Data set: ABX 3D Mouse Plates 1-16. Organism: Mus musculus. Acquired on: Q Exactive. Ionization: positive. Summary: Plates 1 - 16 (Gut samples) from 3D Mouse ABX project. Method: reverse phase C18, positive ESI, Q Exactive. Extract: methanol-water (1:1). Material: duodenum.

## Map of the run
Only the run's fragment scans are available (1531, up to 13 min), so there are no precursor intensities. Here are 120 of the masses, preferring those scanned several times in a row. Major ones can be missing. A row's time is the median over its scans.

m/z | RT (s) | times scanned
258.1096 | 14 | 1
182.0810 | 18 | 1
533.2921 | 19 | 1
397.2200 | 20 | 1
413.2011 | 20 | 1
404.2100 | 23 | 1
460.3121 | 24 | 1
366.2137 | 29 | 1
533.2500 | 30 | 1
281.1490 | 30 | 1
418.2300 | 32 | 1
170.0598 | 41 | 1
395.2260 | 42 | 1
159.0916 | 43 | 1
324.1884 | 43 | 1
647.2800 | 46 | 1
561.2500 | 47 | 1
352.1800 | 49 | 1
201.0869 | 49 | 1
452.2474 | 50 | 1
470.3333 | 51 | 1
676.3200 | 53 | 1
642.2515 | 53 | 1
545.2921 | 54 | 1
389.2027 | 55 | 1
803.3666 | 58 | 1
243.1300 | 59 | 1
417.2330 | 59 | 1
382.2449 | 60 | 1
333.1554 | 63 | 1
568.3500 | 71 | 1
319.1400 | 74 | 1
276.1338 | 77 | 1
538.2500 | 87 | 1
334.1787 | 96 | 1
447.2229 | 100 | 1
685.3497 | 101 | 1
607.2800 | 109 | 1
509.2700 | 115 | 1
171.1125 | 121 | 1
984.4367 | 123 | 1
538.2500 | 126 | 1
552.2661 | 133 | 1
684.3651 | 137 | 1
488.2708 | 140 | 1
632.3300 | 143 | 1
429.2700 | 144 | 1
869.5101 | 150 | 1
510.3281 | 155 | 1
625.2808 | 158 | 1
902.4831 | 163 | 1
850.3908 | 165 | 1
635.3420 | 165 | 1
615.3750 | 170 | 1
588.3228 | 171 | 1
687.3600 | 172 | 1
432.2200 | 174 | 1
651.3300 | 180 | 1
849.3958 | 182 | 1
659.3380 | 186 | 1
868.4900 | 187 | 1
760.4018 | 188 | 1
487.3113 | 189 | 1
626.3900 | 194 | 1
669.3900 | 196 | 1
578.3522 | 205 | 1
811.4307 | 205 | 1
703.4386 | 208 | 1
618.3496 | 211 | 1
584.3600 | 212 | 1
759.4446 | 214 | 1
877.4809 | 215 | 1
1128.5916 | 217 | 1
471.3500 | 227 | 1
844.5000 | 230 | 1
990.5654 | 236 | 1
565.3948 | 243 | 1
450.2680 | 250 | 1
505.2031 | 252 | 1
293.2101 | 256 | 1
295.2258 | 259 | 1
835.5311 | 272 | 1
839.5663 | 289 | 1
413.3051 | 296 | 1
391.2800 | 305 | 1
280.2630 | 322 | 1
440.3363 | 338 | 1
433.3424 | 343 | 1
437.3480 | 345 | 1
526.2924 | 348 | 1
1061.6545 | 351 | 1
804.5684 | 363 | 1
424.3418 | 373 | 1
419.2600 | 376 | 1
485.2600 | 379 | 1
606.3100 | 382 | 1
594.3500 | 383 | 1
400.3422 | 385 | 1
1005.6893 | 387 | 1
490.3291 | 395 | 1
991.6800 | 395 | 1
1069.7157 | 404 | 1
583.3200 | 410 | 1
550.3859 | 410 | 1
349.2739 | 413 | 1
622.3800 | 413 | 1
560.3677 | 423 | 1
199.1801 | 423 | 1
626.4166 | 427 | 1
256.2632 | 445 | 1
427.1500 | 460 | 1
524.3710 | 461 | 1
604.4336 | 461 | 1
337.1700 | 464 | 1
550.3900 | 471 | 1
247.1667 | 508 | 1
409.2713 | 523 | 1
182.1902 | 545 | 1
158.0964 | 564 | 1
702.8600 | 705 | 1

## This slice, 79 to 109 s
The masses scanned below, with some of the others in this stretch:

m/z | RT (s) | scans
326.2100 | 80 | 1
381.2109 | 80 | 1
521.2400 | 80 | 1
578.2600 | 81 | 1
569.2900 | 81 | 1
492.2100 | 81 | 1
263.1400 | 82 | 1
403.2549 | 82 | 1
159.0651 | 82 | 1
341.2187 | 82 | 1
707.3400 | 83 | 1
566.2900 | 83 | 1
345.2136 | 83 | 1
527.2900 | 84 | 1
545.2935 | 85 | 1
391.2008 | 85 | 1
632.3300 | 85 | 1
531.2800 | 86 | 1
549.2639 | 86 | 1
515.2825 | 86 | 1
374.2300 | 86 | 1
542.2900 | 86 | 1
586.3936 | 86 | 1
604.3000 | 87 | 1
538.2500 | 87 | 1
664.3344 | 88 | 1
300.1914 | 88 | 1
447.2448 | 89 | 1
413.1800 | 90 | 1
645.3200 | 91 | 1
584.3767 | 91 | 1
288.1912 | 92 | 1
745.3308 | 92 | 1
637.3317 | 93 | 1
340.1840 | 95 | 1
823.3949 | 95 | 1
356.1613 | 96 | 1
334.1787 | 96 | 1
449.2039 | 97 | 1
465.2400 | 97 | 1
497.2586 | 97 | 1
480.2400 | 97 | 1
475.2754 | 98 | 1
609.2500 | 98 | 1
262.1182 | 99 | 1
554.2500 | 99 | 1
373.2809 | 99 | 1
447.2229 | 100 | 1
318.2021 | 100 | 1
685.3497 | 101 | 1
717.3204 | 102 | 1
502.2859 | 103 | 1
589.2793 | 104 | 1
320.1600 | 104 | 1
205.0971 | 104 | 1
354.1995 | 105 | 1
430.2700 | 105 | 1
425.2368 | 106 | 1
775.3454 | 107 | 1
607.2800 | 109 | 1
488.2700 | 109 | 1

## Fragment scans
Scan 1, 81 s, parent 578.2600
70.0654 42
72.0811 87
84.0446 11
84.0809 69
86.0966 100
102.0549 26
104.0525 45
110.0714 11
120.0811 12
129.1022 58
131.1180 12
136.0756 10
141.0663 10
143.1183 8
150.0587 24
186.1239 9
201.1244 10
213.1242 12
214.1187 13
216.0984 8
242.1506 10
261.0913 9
Likely formula C22H39N7O9S ([M+H]+, ion C22H40N7O9S+). A better scan would help confirm this.
Peak formulas, by exact mass:
  70.0654: C4H8N+
  72.0811: C4H10N+
  84.0446: C4H6NO+
  84.0809: C5H10N+
  86.0966: C5H12N+
  102.0549: C4H8NO2+
  104.0525: C4H10NS+
  110.0714: C5H8N3+
  120.0811: C8H10N+
  131.1180: C6H15N2O+
  136.0756: C8H10NO+
  141.0663: C6H9N2O2+
  143.1183: C7H15N2O+
  150.0587: C5H12NO2S+
  186.1239: C8H16N3O2+
  213.1242: C10H17N2O3+
  214.1187: C9H16N3O3+
  242.1506: C11H20N3O3+

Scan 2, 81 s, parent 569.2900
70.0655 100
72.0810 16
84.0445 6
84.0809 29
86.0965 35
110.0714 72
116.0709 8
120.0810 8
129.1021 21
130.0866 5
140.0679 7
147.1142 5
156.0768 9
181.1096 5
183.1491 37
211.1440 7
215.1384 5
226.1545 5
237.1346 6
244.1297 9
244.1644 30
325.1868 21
Low-mass fragments fit 156.0768 C6H10N3O2+, 130.0866 C6H12NO2+, 120.0810 C8H10N+, 116.0709 C5H10NO2+, 110.0714 C5H8N3+, 86.0965 C5H12N+, 84.0809 C5H10N+, 84.0445 C4H6NO+, 72.0810 C4H10N+, 70.0655 C4H8N+. Ranked ion formulas (unconfirmed): C23H42N6NaO9+ 0.10.

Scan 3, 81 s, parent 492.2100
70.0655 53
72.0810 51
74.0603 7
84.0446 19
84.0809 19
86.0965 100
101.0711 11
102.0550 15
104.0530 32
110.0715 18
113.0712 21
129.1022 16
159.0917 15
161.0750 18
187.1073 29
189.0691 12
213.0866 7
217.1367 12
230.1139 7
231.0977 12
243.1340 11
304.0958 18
Low-mass fragments fit 159.0917 C10H11N2+, 113.0712 C5H9N2O+, 110.0715 C5H8N3+, 102.0550 C4H8NO2+, 101.0711 C4H9N2O+, 86.0965 C5H12N+, 84.0809 C5H10N+, 84.0446 C4H6NO+, 74.0603 C3H8NO+, 72.0810 C4H10N+, 70.0655 C4H8N+.

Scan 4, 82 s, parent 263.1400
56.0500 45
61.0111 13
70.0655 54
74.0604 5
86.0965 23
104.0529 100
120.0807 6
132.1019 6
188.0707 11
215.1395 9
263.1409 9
Tentative composition C14H19N2O3+. Possibly formed in the source.
Peak formulas, by exact mass:
  56.0500: C3H6N+
  70.0655: C4H8N+
  74.0604: C3H8NO+
  86.0965: C5H12N+
  120.0807: C8H10N+
  132.1019: C6H14NO2+
  188.0707: C11H10NO2+
  263.1409: C14H19N2O3+ (precursor)

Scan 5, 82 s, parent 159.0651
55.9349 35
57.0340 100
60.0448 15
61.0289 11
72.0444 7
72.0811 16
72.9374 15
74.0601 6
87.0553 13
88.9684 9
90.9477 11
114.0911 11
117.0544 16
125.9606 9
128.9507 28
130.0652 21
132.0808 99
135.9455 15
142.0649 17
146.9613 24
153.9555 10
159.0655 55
Tentative composition C7H11O4+. A better scan would help confirm this.

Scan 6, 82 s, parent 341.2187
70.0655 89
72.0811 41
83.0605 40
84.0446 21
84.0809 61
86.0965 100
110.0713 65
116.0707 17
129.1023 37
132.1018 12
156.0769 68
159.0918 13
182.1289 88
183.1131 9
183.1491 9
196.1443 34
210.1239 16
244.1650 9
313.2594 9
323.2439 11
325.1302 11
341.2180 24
Tentative composition C16H29N4O4+. This ion alone may not settle the call.
Peak formulas, by exact mass:
  70.0655: C4H8N+
  72.0811: C4H10N+
  83.0605: C4H7N2+
  84.0446: C4H6NO+
  84.0809: C5H10N+
  86.0965: C5H12N+
  110.0713: C5H8N3+
  116.0707: C5H10NO2+
  132.1018: C6H14NO2+
  156.0769: C6H10N3O2+
  159.0918: C10H11N2+
  182.1289: C9H16N3O+
  183.1131: C9H15N2O2+
  183.1491: C10H19N2O+
  196.1443: C10H18N3O+
  210.1239: C10H16N3O2+
  244.1650: C11H22N3O3+
  341.2180: C16H29N4O4+ (precursor)

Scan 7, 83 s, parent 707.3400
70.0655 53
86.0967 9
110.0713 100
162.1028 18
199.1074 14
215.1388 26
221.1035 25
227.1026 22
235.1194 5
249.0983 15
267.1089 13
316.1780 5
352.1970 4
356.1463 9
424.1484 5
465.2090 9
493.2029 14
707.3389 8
Low-mass fragments fit 162.1028 C9H12N3+, 110.0713 C5H8N3+, 86.0967 C5H12N+, 70.0655 C4H8N+.

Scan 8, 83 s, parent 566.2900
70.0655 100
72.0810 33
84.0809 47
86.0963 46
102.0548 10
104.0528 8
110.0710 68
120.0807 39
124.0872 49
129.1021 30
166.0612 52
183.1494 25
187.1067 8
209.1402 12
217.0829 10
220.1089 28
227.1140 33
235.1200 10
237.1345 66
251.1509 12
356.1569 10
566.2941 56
Low-mass fragments fit 124.0872 C6H10N3+, 120.0807 C8H10N+, 110.0710 C5H8N3+, 102.0548 C4H8NO2+, 86.0963 C5H12N+, 84.0809 C5H10N+, 72.0810 C4H10N+, 70.0655 C4H8N+.

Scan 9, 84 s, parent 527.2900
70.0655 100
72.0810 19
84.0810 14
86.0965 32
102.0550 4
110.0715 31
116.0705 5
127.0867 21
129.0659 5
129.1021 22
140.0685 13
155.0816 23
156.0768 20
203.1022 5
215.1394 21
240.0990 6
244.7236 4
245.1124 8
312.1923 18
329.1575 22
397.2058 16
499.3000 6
Tentative composition C24H40N5O8+. What was isolated is the M+1 isotope of that ion.

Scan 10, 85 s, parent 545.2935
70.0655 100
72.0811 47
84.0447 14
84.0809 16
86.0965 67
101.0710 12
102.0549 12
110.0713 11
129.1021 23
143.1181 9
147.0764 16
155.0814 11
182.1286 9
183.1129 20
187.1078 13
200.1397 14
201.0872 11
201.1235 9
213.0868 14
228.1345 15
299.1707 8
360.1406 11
Low-mass fragments fit 155.0814 C7H11N2O2+, 147.0764 C5H11N2O3+, 143.1181 C7H15N2O+, 110.0713 C5H8N3+, 102.0549 C4H8NO2+, 101.0710 C4H9N2O+, 86.0965 C5H12N+, 84.0809 C5H10N+, 84.0447 C4H6NO+, 72.0811 C4H10N+, 70.0655 C4H8N+.

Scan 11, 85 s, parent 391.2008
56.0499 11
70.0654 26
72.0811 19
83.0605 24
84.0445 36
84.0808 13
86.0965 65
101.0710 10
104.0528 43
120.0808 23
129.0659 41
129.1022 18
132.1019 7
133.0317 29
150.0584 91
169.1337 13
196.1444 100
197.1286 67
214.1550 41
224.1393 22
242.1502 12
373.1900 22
Tentatively Gln-Leu-Met, CSCCC(NC(=O)C(CC(C)C)NC(=O)C(N)CCC(N)=O)C(=O)O or a related isomer (C16H30N4O5S, [M+H]+). Likely class: Polypeptides.
Peak formulas, by exact mass:
  56.0499: C3H6N+
  70.0654: C4H8N+
  72.0811: C4H10N+
  83.0605: C4H7N2+
  84.0445: C4H6NO+
  84.0808: C5H10N+
  86.0965: C5H12N+
  101.0710: C4H9N2O+
  104.0528: C4H10NS+
  120.0808: C8H10N+
  129.0659: C5H9N2O2+
  132.1019: C6H14NO2+
  133.0317: C5H9O2S+
  150.0584: C5H12NO2S+
  169.1337: C9H17N2O+
  196.1444: C10H18N3O+
  197.1286: C10H17N2O2+
  214.1550: C10H20N3O2+
  224.1393: C11H18N3O2+
  242.1502: C11H20N3O3+
  373.1900: C16H29N4O4S+
Structure candidates for C16H30N4O5S [M+H]+, most likely first:
  Gln-Leu-Met, CSCCC(NC(=O)C(CC(C)C)NC(=O)C(N)CCC(N)=O)C(=O)O, p=18%
  Gln-Ile-Met, CCC(C)C(NC(=O)C(N)CCC(N)=O)C(=O)NC(CCSC)C(=O)O, p=14%
  not listed, p=68%

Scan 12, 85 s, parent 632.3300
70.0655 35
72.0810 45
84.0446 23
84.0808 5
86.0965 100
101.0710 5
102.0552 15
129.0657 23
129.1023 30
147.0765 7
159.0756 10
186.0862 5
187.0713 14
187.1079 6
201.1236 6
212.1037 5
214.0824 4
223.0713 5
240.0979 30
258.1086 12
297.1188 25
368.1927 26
Low-mass fragments fit 147.0765 C5H11N2O3+, 129.0657 C5H9N2O2+, 102.0552 C4H8NO2+, 86.0965 C5H12N+, 84.0446 C4H6NO+, 72.0810 C4H10N+, 70.0655 C4H8N+. Ranked ion formulas (unconfirmed): C34H47N3NaO7+ 0.45.

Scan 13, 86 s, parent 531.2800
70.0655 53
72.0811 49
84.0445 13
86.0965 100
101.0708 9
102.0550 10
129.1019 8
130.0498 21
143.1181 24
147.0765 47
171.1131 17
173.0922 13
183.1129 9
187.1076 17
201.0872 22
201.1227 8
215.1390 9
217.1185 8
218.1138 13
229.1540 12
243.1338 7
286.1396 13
Low-mass fragments fit 173.0922 C7H13N2O3+, 171.1131 C8H15N2O2+, 147.0765 C5H11N2O3+, 143.1181 C7H15N2O+, 130.0498 C5H8NO3+, 102.0550 C4H8NO2+, 101.0708 C4H9N2O+, 86.0965 C5H12N+, 84.0445 C4H6NO+, 72.0811 C4H10N+, 70.0655 C4H8N+.

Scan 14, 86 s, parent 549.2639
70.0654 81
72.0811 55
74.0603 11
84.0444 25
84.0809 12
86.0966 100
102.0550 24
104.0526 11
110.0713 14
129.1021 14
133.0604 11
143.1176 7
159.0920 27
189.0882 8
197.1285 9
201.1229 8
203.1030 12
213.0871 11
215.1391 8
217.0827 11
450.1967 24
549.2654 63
Low-mass fragments fit 159.0920 C10H11N2+, 110.0713 C5H8N3+, 102.0550 C4H8NO2+, 86.0966 C5H12N+, 84.0809 C5H10N+, 84.0444 C4H6NO+, 74.0603 C3H8NO+, 72.0811 C4H10N+, 70.0654 C4H8N+. Ranked ion formulas (unconfirmed): C24H41N2O12+ 0.26.

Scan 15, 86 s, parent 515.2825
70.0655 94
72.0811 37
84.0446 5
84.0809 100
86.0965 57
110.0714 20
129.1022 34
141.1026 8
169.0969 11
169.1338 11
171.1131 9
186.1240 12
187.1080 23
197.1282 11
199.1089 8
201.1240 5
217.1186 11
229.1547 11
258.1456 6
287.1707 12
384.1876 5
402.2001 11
Low-mass fragments fit 171.1131 C8H15N2O2+, 169.1338 C9H17N2O+, 141.1026 C7H13N2O+, 110.0714 C5H8N3+, 86.0965 C5H12N+, 84.0809 C5H10N+, 84.0446 C4H6NO+, 72.0811 C4H10N+, 70.0655 C4H8N+.

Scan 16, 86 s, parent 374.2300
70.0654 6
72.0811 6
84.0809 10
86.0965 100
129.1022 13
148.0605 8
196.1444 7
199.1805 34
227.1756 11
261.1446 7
Tentatively Ile-Ile-Glu, CCC(C)C(N)C(=O)NC(C(=O)NC(CCC(=O)O)C(=O)O)C(C)CC or a related isomer (C17H31N3O6, [M+H]+).
Peak formulas, by exact mass:
  70.0654: C4H8N+
  72.0811: C4H10N+
  84.0809: C5H10N+
  86.0965: C5H12N+
  148.0605: C5H10NO4+
  196.1444: C10H18N3O+
  199.1805: C11H23N2O+
  227.1756: C12H23N2O2+
  261.1446: C11H21N2O5+
Structure candidates for C17H31N3O6 [M+H]+, most likely first:
  Ile-Ile-Glu, CCC(C)C(N)C(=O)NC(C(=O)NC(CCC(=O)O)C(=O)O)C(C)CC, p=16%
  Leu-Leu-Glu, CC(C)CC(N)C(=O)NC(CC(C)C)C(=O)NC(CCC(=O)O)C(=O)O, p=10%
  Ile-Leu-Glu, CCC(C)C(N)C(=O)NC(CC(C)C)C(=O)NC(CCC(=O)O)C(=O)O, p=7%
  Leu-Ile-Glu, CCC(C)C(NC(=O)C(N)CC(C)C)C(=O)NC(CCC(=O)O)C(=O)O, p=5%
  not listed, p=62%

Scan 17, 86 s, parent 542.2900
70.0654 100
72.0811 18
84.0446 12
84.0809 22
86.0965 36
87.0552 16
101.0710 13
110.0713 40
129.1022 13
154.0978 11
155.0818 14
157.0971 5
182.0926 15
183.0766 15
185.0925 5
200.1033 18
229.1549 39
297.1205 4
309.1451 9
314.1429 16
Low-mass fragments fit 157.0971 C7H13N2O2+, 155.0818 C7H11N2O2+, 110.0713 C5H8N3+, 101.0710 C4H9N2O+, 87.0552 C3H7N2O+, 86.0965 C5H12N+, 84.0809 C5H10N+, 84.0446 C4H6NO+, 72.0811 C4H10N+, 70.0654 C4H8N+. Ranked ion formulas (unconfirmed): C26H44N3O7S+ 0.11.

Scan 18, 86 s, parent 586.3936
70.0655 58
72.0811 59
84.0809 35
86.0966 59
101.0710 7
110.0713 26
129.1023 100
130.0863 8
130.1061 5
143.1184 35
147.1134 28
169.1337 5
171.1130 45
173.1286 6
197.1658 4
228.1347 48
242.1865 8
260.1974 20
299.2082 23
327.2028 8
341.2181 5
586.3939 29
Tentatively CCC(C)C(NC(=O)C(CC(C)C)NC(=O)CNC(=O)C(N)C(C)C)C(=O)NCC(=O)NC(CCCCN)C(=O)O or a related isomer (C27H51N7O7, [M+H]+).
Peak formulas, by exact mass:
  70.0655: C4H8N+
  72.0811: C4H10N+
  84.0809: C5H10N+
  86.0966: C5H12N+
  101.0710: C4H9N2O+
  110.0713: C5H8N3+
  130.0863: C6H12NO2+
  143.1184: C7H15N2O+
  147.1134: C6H15N2O2+
  169.1337: C9H17N2O+
  171.1130: C8H15N2O2+
  173.1286: C8H17N2O2+
  228.1347: C10H18N3O3+
  242.1865: C12H24N3O2+
  260.1974: C12H26N3O3+
  299.2082: C14H27N4O3+
  327.2028: C15H27N4O4+
  341.2181: C16H29N4O4+
  586.3939: C27H52N7O7+ (precursor)

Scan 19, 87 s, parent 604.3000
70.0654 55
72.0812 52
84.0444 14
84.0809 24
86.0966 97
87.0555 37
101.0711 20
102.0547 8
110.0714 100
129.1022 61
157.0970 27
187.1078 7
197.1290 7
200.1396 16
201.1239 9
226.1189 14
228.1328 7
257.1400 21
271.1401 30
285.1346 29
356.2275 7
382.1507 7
Low-mass fragments fit 157.0970 C7H13N2O2+, 110.0714 C5H8N3+, 102.0547 C4H8NO2+, 101.0711 C4H9N2O+, 87.0555 C3H7N2O+, 86.0966 C5H12N+, 84.0809 C5H10N+, 84.0444 C4H6NO+, 72.0812 C4H10N+, 70.0654 C4H8N+.

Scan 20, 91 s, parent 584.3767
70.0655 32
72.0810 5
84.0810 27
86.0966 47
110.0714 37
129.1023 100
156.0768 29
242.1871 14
Low-mass fragments fit 156.0768 C6H10N3O2+, 110.0714 C5H8N3+, 86.0966 C5H12N+, 84.0810 C5H10N+, 70.0655 C4H8N+.

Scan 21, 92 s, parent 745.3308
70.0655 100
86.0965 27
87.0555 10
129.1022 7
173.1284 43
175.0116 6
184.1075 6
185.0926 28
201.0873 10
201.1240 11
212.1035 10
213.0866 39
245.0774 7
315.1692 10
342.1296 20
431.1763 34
Low-mass fragments fit 173.1284 C8H17N2O2+, 87.0555 C3H7N2O+, 86.0965 C5H12N+, 70.0655 C4H8N+. Ranked ion formulas (unconfirmed): C39H50N2NaO11+ 0.25.

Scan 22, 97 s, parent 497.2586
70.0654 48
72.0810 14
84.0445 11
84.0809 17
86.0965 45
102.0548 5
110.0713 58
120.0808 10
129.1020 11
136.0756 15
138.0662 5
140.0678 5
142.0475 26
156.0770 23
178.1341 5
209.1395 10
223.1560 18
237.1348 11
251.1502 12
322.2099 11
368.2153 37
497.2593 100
Likely formula C21H38N4O8 ([M+Na]+, ion C21H38N4NaO8+). This ion alone may not settle the call.
Peak formulas, by exact mass:
  70.0654: C4H8N+
  72.0810: C4H10N+
  84.0445: C4H6NO+
  84.0809: C5H10N+
  86.0965: C5H12N+
  102.0548: C4H8NO2+
  110.0713: C5H8N3+
  120.0808: C8H10N+
  136.0756: C8H10NO+
  138.0662: C6H8N3O+
  140.0678: C5H11NNaO2+
  142.0475: C4H9NNaO3+
  156.0770: C6H10N3O2+
  178.1341: C10H16N3+
  209.1395: C10H17N4O+
  223.1560: C11H19N4O+
  237.1348: C11H17N4O2+
  251.1502: C12H19N4O2+
  322.2099: C15H29N3NaO3+
  368.2153: C16H31N3NaO5+
  497.2593: C21H38N4NaO8+ (precursor)

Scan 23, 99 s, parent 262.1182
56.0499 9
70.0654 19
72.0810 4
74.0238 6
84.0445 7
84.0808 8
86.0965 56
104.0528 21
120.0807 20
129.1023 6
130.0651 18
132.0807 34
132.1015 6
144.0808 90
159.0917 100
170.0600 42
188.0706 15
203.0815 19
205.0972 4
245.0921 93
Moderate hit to Trp-gly, c1cccc2c(CC(N)C(=O)NCC(=O)O)c[nH]c12; C13H15N3O3 as [M+H]+. The formula is firmer than the structure.
Peak formulas, by exact mass:
  74.0238: C2H4NO2+
  130.0651: C9H8N+
  132.0807: C9H10N+
  144.0808: C10H10N+
  159.0917: C10H11N2+
  170.0600: C11H8NO+
  203.0815: C11H11N2O2+
  245.0921: C13H13N2O3+

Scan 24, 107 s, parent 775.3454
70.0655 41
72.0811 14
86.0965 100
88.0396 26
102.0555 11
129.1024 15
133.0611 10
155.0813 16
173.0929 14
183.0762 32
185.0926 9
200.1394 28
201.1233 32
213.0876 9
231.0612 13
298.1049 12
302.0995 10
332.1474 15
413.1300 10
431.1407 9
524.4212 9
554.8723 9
Low-mass fragments fit 155.0813 C7H11N2O2+, 102.0555 C4H8NO2+, 88.0396 C3H6NO2+, 86.0965 C5H12N+, 72.0811 C4H10N+, 70.0655 C4H8N+.

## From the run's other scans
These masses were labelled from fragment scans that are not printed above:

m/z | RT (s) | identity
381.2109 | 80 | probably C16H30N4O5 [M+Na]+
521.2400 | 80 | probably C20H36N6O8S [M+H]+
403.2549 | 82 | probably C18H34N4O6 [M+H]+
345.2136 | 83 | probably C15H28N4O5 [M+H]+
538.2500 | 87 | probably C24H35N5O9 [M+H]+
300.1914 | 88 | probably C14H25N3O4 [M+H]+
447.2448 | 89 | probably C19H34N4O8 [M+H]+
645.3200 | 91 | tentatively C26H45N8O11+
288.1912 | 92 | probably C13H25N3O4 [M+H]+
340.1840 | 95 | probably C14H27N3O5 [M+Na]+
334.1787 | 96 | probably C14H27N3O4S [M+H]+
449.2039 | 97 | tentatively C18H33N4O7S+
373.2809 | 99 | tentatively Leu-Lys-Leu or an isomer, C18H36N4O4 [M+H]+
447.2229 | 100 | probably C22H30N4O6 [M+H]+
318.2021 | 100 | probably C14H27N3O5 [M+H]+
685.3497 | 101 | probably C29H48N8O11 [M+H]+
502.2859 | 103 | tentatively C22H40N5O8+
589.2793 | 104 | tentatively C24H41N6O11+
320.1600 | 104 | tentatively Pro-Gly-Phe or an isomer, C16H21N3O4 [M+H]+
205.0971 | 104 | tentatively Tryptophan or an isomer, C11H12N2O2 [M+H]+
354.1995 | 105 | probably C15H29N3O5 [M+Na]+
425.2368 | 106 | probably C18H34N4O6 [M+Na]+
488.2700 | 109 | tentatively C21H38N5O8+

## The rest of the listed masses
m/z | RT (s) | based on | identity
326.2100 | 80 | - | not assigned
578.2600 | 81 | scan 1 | probably C22H39N7O9S [M+H]+
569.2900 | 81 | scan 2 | not assigned
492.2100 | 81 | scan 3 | not assigned
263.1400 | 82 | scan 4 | tentatively C14H19N2O3+
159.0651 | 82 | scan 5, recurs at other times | tentatively C7H11O4+ (perhaps background, or a peak's tail)
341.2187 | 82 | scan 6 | tentatively C16H29N4O4+
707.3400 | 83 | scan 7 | not assigned
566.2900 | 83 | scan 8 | not assigned
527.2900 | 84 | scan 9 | perhaps an isotope peak of C24H40N5O8+
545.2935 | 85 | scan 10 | not assigned
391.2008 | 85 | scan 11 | tentatively Gln-Leu-Met or an isomer, C16H30N4O5S [M+H]+
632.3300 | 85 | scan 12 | not assigned
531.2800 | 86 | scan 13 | not assigned
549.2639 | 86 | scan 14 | not assigned
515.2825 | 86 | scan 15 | not assigned
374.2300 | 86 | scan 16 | tentatively Ile-Ile-Glu or an isomer, C17H31N3O6 [M+H]+
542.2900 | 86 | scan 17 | not assigned
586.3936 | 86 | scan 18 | tentatively CCC(C)C(NC(=O)C(CC(C)C)NC(=O)CNC(=O)C(N)C(C)C)C(=O)NCC(=O)NC(CCCCN)C(=O)O or an isomer, C27H51N7O7 [M+H]+
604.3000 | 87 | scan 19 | not assigned
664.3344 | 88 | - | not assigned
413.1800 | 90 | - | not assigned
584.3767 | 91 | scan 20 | not assigned
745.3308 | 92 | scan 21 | not assigned
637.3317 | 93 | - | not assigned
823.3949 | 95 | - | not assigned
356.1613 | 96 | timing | probably [M+Na]+ of the molecule that gives 334.1787 (C14H27N3O4S)
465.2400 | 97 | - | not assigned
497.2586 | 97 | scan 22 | probably C21H38N4O8 [M+Na]+
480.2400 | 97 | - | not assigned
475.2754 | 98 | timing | probably [M+H]+ of the molecule that gives 497.2586 (C21H38N4O8)
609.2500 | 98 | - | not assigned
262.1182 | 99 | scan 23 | tentatively Trp-gly or an isomer, C13H15N3O3 [M+H]+
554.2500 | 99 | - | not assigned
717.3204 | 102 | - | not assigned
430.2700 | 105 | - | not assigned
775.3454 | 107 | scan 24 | not assigned
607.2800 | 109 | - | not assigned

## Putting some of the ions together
- At 96 s, 2 masses probably come from one molecule, C14H27N3O4S: 334.1787 [M+H]+ and 356.1613 [M+Na]+.
- At 97 s, 2 masses probably come from one molecule, C21H38N4O8: 497.2586 [M+Na]+ and 475.2754 [M+H]+.